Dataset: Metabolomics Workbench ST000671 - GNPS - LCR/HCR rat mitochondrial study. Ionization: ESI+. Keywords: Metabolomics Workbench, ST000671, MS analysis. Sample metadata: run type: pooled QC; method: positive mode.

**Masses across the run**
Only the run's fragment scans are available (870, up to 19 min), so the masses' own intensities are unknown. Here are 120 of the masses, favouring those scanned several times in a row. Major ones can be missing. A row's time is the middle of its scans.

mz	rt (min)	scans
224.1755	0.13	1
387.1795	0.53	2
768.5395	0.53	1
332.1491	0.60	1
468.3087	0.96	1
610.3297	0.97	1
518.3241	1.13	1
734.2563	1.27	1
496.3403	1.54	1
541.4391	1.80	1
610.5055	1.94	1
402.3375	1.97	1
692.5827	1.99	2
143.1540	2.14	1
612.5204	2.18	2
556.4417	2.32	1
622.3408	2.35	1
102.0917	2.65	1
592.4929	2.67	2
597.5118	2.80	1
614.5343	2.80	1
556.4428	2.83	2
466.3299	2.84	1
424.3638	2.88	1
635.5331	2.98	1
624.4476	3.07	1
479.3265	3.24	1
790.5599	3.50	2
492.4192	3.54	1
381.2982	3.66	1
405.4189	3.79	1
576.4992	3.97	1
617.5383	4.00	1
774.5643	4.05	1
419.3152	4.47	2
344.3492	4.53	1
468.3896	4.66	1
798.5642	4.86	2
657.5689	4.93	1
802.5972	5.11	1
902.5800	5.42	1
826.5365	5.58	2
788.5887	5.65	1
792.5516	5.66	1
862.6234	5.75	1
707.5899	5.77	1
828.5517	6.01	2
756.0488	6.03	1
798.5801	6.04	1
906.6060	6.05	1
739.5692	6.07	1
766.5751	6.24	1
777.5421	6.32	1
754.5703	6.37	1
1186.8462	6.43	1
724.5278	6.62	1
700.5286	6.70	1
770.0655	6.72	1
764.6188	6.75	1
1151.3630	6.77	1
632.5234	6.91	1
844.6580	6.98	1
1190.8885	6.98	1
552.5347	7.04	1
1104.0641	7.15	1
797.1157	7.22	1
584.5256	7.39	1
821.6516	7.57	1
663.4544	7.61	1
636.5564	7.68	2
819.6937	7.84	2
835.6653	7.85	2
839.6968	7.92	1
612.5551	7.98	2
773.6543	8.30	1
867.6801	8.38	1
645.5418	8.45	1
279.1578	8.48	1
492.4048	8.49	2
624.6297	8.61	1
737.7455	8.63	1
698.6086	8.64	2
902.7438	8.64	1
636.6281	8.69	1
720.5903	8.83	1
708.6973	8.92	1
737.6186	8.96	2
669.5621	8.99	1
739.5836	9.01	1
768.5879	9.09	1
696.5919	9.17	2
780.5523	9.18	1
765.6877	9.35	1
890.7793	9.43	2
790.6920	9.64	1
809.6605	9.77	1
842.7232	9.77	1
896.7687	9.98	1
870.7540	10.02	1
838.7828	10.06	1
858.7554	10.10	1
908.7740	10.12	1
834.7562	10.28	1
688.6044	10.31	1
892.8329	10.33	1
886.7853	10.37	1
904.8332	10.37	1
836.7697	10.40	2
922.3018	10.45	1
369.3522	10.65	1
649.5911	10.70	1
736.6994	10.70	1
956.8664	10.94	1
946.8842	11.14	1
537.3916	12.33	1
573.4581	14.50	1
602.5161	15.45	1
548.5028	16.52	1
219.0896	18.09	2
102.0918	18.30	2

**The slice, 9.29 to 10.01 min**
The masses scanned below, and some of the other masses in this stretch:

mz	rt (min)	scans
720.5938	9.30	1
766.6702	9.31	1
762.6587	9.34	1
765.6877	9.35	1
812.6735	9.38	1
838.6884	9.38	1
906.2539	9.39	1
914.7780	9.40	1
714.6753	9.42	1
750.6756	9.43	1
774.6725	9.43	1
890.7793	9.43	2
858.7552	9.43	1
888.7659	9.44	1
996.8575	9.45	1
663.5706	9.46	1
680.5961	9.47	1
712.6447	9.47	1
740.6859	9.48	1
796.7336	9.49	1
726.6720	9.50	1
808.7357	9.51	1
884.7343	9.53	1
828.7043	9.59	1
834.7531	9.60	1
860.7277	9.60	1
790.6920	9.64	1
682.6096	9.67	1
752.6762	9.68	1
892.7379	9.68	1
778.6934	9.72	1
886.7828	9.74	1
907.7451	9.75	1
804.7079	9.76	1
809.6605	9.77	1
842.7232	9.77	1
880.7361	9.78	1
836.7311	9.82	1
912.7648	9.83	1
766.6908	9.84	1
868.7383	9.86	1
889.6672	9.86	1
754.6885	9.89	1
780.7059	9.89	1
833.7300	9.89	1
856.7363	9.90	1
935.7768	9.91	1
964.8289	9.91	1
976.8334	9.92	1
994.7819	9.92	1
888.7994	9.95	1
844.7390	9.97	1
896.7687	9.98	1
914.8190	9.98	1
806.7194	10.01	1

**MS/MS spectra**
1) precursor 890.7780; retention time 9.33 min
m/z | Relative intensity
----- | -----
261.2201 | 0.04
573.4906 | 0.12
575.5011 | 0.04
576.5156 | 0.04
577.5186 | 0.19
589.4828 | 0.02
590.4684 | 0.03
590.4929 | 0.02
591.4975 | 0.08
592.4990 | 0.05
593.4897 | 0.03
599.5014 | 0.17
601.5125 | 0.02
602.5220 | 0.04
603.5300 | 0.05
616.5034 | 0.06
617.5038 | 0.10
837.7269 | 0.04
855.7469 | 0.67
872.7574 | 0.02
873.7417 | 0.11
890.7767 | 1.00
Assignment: Ion C55H104NO7+, likely [M+NH4]+ of C55H100O7; structure open. (p = 0.98). Likely class: Glycerolipids.
Peaks: 890.7767: C55H104NO7+ (precursor); 855.7469: C55H99O6+ loss of H2O + NH3; 617.5038: C38H67NO5+•; 591.4975: C37H67O5+; 577.5186: C37H69O4+; 575.5011: C37H67O4+; 573.4906: C37H65O4+

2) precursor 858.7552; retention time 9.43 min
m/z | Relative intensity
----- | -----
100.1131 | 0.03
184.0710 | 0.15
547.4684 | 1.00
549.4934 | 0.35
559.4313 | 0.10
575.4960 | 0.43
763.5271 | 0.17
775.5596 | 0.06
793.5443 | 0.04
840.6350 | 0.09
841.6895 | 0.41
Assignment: Best ion formula, uncertain: C54H100NO6+. This scan alone may not settle the call.

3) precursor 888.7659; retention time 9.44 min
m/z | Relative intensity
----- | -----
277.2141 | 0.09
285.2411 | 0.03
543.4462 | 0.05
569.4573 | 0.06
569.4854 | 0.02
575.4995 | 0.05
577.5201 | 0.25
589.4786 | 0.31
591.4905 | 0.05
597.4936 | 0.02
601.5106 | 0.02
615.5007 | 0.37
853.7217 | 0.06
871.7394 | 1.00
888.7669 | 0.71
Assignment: Ion C55H102NO7+, likely [M+NH4]+ of C55H98O7; structure open. (p = 1.00). Likely class: Glycerolipids.
Peaks: 888.7669: C55H102NO7+ (precursor); 871.7394: C55H99O7+ loss of NH3; 615.5007: C39H67O5+; 577.5201: C37H69O4+

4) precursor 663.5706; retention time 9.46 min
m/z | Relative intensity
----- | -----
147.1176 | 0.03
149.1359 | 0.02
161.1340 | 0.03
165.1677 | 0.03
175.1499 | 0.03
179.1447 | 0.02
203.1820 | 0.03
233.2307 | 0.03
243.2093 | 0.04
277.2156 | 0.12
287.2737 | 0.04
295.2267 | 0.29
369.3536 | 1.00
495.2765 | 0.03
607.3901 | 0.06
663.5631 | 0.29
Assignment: Ion C45H75O3+, likely [M+H]+ of C45H74O3; structure open. (p = 0.98). Likely class: Steroids and steroid derivatives.
Peaks: 369.3536: C27H45+; 295.2267: C18H31O3+; 287.2737: C21H35+; 277.2156: C18H29O2+
Ranked candidates for C45H74O3 [M+H]+: 0.14 CCCCCc1oc(CCCCCCC(=O)OC2CCC3(C)C(=CCC4C3CCC3(C)C(C(C)CCCC(C)C)CCC43)C2)c(C)c1C; 0.86 something else

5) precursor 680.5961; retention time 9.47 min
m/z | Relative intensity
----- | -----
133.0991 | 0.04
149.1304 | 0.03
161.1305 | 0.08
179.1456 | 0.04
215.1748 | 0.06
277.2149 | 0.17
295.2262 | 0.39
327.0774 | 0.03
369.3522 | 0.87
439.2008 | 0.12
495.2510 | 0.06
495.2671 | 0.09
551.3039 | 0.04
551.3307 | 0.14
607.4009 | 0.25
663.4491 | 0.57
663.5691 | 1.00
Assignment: Elutes with scan 4, and the two masses fit one molecule, C45H74O3, as [M+H]+ there and [M+NH4]+ here. That would make the ion C45H78NO3+.
Peaks: 663.5691: C45H75O3+ loss of NH3; 369.3522: C27H45+; 295.2262: C18H31O3+

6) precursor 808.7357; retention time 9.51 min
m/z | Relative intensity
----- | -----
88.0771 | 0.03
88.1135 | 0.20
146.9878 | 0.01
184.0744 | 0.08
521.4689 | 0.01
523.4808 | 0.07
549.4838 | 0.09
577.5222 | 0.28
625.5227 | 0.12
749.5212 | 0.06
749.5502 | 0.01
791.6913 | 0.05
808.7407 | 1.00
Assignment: The ion is C50H98NO6+. This scan alone may not settle the call.

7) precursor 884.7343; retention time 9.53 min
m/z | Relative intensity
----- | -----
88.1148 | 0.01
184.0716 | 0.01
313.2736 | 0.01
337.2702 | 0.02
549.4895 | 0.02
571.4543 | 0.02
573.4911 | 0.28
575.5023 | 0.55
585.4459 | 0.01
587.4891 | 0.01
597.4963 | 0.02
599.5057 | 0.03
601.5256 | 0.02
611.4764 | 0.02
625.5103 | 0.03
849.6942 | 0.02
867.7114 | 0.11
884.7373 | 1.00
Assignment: Best ion formula, uncertain: C55H98NO7+.
Peaks: 884.7373: C55H98NO7+ (precursor); 867.7114: C55H95O7+ loss of NH3; 599.5057: C39H67O4+; 575.5023: C37H67O4+; 573.4911: C37H65O4+

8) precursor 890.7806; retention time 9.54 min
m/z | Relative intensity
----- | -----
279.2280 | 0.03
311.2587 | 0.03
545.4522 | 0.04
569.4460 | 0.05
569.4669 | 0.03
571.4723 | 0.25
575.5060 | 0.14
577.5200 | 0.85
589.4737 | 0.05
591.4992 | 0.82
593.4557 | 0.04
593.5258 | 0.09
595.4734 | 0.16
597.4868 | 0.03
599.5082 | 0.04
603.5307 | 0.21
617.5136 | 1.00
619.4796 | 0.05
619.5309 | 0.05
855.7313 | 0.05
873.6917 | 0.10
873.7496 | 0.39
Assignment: Best ion formula, uncertain: C55H104NO7+.
Peaks: 619.5309: C39H71O5+; 617.5136: C39H69O5+; 591.4992: C37H67O5+; 577.5200: C37H69O4+; 575.5060: C37H67O4+

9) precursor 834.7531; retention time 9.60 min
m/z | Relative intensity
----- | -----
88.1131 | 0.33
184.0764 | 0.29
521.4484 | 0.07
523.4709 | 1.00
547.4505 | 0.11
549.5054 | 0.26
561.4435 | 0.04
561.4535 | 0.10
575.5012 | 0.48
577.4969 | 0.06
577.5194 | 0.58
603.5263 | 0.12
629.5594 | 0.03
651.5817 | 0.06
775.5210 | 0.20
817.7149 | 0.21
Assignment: Best ion formula, uncertain: C52H100NO6+. (p = 0.63).
Peaks: 603.5263: C38H69NO4+•; 577.5194: C37H69O4+; 575.5012: C37H67O4+; 523.4709: C33H63O4+; 184.0764: C12H10NO+

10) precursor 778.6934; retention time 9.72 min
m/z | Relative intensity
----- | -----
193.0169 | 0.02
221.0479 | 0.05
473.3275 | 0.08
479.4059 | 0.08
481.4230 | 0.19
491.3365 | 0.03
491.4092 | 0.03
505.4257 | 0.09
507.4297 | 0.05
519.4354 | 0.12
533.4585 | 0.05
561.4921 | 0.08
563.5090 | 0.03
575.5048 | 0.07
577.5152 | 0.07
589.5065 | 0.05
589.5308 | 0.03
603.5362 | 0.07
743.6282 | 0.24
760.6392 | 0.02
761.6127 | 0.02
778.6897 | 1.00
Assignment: The ion is C48H92NO6+. (p = 0.96). Likely class: Glycerolipids.
Peaks: 778.6897: C48H92NO6+ (precursor); 603.5362: C39H71O4+ loss of C9H21NO2; 589.5065: C37H67NO4+•; 575.5048: C37H67O4+; 561.4921: C36H65O4+; 533.4585: C34H61O4+; 507.4297: C31H57NO4+•; 505.4257: C32H57O4+; 491.4092: C31H55O4+; 481.4230: C30H57O4+

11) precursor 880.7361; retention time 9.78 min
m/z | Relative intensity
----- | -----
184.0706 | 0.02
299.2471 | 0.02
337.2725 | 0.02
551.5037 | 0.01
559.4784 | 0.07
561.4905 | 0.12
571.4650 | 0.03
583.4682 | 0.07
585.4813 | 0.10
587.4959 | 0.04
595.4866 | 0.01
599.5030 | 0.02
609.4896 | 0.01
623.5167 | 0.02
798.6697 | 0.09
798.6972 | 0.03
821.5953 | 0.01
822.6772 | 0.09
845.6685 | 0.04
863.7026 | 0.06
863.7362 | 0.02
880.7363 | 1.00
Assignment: Best ion formula, uncertain: C56H98NO6+. (p = 0.77). Likely class: Glycerolipids.
Peaks: 880.7363: C56H98NO6+ (precursor); 863.7362: C56H97NO5+•; 822.6772: C53H90O6+•; 798.6972: C51H92NO5+ loss of C5H6O; 798.6697: C51H90O6+•; 623.5167: C37H69NO6+•; 609.4896: C40H65O4+; 599.5030: C39H67O4+; 561.4905: C36H65O4+; 551.5037: C35H67O4+; 337.2725: C21H37O3+

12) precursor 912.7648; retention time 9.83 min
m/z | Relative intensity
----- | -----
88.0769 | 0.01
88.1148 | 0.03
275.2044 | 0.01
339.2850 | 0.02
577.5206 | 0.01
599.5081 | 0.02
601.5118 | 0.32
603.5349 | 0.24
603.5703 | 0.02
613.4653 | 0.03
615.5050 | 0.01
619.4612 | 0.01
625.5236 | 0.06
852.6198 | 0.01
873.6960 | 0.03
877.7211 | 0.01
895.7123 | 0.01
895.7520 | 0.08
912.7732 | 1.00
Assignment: The ion is C57H102NO7+. This scan alone may not settle the call.

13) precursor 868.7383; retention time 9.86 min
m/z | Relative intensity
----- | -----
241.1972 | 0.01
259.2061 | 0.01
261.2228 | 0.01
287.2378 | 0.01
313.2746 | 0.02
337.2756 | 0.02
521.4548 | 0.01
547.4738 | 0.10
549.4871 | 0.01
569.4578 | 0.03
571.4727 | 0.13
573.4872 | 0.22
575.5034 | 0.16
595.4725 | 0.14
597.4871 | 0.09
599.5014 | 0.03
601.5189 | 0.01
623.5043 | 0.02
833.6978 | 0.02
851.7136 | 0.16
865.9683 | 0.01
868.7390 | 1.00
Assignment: [M+NH4]+ of TG 52:6, C55H94O6 (rule-based lipid annotation).
Peaks: 868.7390: C55H98NO6+ (precursor); 851.7136: C55H95O6+ loss of NH3; 623.5043: C41H67O4+; 601.5189: C39H69O4+; 599.5014: C39H67O4+; 597.4871: C39H65O4+; 595.4725: C39H63O4+; 575.5034: C37H67O4+; 573.4872: C37H65O4+; 571.4727: C37H63O4+; 569.4578: C37H61O4+; 549.4871: C35H65O4+; 547.4738: C35H63O4+; 521.4548: C33H61O4+; 337.2756: C21H37O3+; 313.2746: C19H37O3+; 261.2228: C18H29O+; 259.2061: C18H27O+

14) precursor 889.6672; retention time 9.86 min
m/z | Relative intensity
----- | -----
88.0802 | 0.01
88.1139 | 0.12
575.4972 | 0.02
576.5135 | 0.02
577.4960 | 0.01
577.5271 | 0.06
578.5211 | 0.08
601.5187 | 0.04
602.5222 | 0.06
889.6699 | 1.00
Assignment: Elutes with scan 13, and together they fit one molecule, C55H94O6, as [M+NH4]+ there and [M+K]+ here. The ion is then C55H94KO6+.
Peaks: 889.6699: C55H94KO6+ (precursor); 602.5222: C41H71K+•; 601.5187: C39H69O4+; 578.5211: C39H71K+•; 576.5135: C37H68O4+•; 575.4972: C39H68K+

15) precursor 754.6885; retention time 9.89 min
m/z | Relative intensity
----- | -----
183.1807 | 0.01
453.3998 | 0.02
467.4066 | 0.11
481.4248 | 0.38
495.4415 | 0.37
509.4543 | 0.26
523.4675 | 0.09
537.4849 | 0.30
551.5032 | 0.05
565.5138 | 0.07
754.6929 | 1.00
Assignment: [M+NH4]+ of TG 43:0, C46H88O6 (rule-based lipid annotation). Sum composition; the individual chains are not resolved.
Peaks: 754.6929: C46H92NO6+ (precursor); 551.5032: C35H67O4+; 509.4543: C32H61O4+; 495.4415: C31H59O4+; 481.4248: C30H57O4+

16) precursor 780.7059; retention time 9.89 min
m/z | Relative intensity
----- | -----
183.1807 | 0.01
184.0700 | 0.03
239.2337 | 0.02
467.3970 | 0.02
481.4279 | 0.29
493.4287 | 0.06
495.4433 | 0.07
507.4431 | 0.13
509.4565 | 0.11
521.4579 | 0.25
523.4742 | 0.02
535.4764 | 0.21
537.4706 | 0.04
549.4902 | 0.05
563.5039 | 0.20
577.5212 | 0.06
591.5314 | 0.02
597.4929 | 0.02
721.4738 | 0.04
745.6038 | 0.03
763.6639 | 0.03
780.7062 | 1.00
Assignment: Level 3: TG 45:1 | C48H90O6 | [M+NH4]+.
Peaks: 780.7062: C48H94NO6+ (precursor); 577.5212: C37H69O4+; 563.5039: C36H67O4+; 549.4902: C35H65O4+; 535.4764: C34H63O4+; 523.4742: C33H63O4+; 521.4579: C33H61O4+; 509.4565: C32H61O4+; 507.4431: C32H59O4+; 495.4433: C31H59O4+; 493.4287: C31H57O4+; 481.4279: C30H57O4+

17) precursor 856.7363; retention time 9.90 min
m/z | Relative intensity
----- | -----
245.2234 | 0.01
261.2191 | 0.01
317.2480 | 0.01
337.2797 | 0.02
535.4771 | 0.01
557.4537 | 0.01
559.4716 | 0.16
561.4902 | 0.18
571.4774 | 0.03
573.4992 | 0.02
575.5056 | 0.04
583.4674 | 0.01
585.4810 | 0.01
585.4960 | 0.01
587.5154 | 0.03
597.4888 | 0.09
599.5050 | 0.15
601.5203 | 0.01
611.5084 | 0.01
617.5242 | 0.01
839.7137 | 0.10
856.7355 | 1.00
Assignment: Lipid: TG 51:5 (C54H94O6, [M+NH4]+).
Peaks: 856.7355: C54H98NO6+ (precursor); 839.7137: C54H95O6+ loss of NH3; 611.5084: C40H67O4+; 601.5203: C39H69O4+; 599.5050: C39H67O4+; 597.4888: C39H65O4+; 575.5056: C37H67O4+; 561.4902: C36H65O4+; 559.4716: C36H63O4+; 317.2480: C21H33O2+

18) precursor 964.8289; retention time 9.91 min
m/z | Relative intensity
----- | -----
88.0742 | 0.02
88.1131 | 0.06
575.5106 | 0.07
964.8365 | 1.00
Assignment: Best ion formula, uncertain: C62H110NO6+. This scan alone may not settle the call. (p = 0.77)

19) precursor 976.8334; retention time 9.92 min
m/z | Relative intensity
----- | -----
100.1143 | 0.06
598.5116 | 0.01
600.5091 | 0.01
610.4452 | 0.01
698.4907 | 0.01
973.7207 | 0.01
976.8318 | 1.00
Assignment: Best ion formula, uncertain: C63H110NO6+.

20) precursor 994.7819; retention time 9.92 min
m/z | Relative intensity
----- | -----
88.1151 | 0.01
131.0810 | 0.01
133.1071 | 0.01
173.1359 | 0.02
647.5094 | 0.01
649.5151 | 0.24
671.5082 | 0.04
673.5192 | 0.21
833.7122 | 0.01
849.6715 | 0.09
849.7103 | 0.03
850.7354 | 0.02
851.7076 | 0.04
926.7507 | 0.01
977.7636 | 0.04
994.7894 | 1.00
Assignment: Level 3: TG 62:13 | C65H100O6 | [M+NH4]+.
Peaks: 994.7894: C65H104NO6+ (precursor); 977.7636: C65H101O6+ loss of NH3; 851.7076: C62H91O+; 849.7103: C59H93O3+ loss of C6H11NO3; 673.5192: C45H69O4+; 671.5082: C45H67O4+

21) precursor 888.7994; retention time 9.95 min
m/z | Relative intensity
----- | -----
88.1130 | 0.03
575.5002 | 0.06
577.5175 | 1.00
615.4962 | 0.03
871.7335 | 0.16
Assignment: Ion C56H106NO6+, likely [M+NH4]+ of C56H102O6; structure open. (p = 0.91).
Peaks: 577.5175: C37H69O4+

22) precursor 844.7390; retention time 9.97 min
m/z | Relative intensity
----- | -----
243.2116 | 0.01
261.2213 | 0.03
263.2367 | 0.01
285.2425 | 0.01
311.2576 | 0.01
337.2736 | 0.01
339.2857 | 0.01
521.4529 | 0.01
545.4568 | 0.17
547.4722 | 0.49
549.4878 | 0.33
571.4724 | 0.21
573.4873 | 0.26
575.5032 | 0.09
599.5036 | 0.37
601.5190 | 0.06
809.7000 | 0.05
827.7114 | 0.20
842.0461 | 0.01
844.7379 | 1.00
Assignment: [M+NH4]+ of TG 50:4, C53H94O6 (rule-based lipid annotation).
Peaks: 844.7379: C53H98NO6+ (precursor); 827.7114: C53H95O6+ loss of NH3; 809.7000: C53H93O5+ loss of H2O + NH3; 601.5190: C39H69O4+; 599.5036: C39H67O4+; 575.5032: C37H67O4+; 573.4873: C37H65O4+; 571.4724: C37H63O4+; 549.4878: C35H65O4+; 547.4722: C35H63O4+; 545.4568: C35H61O4+; 261.2213: C18H29O+

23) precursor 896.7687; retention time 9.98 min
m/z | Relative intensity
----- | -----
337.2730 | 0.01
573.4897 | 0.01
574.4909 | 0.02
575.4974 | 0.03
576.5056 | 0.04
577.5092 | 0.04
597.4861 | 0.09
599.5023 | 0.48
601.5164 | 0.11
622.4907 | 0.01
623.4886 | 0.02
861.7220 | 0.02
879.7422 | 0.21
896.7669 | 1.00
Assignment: triacylglycerol; TG 54:6; C57H98O6; [M+NH4]+. Sum composition; the individual chains are not resolved.
Peaks: 896.7669: C57H102NO6+ (precursor); 879.7422: C57H99O6+ loss of NH3; 601.5164: C39H69O4+; 599.5023: C39H67O4+; 597.4861: C39H65O4+

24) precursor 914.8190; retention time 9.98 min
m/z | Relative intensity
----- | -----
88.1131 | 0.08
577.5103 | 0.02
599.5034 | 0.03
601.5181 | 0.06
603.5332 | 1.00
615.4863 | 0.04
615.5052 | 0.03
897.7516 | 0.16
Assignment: Ion C58H108NO6+, likely [M+NH4]+ of C58H104O6; structure open. (p = 0.99). Likely class: Glycerolipids.
Peaks: 603.5332: C39H71O4+; 601.5181: C39H69O4+

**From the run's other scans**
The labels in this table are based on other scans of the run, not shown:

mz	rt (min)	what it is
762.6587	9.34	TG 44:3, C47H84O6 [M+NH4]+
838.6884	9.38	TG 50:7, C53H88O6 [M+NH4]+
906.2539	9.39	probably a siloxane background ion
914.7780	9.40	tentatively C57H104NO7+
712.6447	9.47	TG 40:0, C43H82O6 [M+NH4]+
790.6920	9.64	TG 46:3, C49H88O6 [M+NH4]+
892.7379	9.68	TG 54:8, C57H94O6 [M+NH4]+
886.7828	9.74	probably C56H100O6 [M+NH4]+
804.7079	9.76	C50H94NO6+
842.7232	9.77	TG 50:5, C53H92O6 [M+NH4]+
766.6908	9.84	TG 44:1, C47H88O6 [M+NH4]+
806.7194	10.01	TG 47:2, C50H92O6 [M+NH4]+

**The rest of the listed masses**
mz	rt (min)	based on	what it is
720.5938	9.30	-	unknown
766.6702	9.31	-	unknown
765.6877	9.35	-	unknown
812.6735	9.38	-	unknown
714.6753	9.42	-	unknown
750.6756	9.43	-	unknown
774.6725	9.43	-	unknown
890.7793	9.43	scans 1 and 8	probably C55H100O7 [M+NH4]+
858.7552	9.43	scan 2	tentatively C54H100NO6+
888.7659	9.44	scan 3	probably C55H98O7 [M+NH4]+
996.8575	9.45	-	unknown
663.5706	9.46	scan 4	probably C45H74O3 [M+H]+
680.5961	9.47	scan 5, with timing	probably [M+NH4]+ of the molecule that gives 663.5706 (C45H74O3)
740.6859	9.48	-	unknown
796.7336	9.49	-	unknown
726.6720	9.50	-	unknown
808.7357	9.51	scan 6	probably C50H98NO6+
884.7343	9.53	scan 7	tentatively C55H98NO7+
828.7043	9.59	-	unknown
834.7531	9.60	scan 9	tentatively C52H100NO6+
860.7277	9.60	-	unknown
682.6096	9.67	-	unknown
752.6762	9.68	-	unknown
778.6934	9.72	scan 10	C48H92NO6+
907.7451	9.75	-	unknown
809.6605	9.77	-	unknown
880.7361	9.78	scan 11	tentatively C56H98NO6+
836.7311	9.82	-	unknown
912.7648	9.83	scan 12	probably C57H102NO7+
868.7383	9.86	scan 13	TG 52:6, C55H94O6 [M+NH4]+
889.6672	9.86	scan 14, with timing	probably [M+K]+ of the molecule that gives 868.7383 (TG 52:6)
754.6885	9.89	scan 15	TG 43:0, C46H88O6 [M+NH4]+
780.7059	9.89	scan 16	TG 45:1, C48H90O6 [M+NH4]+
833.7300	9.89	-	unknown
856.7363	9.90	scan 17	TG 51:5, C54H94O6 [M+NH4]+
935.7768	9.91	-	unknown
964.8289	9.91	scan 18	tentatively C62H110NO6+
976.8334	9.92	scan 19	tentatively C63H110NO6+
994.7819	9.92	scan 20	TG 62:13, C65H100O6 [M+NH4]+
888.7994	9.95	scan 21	probably C56H102O6 [M+NH4]+
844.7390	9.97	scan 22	TG 50:4, C53H94O6 [M+NH4]+
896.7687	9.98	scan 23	TG 54:6, C57H98O6 [M+NH4]+
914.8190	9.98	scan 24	probably C58H104O6 [M+NH4]+

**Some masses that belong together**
- At 9.46 min, 2 masses probably come from one molecule, C45H74O3: 663.5706 [M+H]+ and 680.5961 [M+NH4]+.
- At 9.86 min, 2 masses probably come from one molecule, TG 52:6 (C55H94O6): 868.7383 [M+NH4]+ and 889.6672 [M+K]+.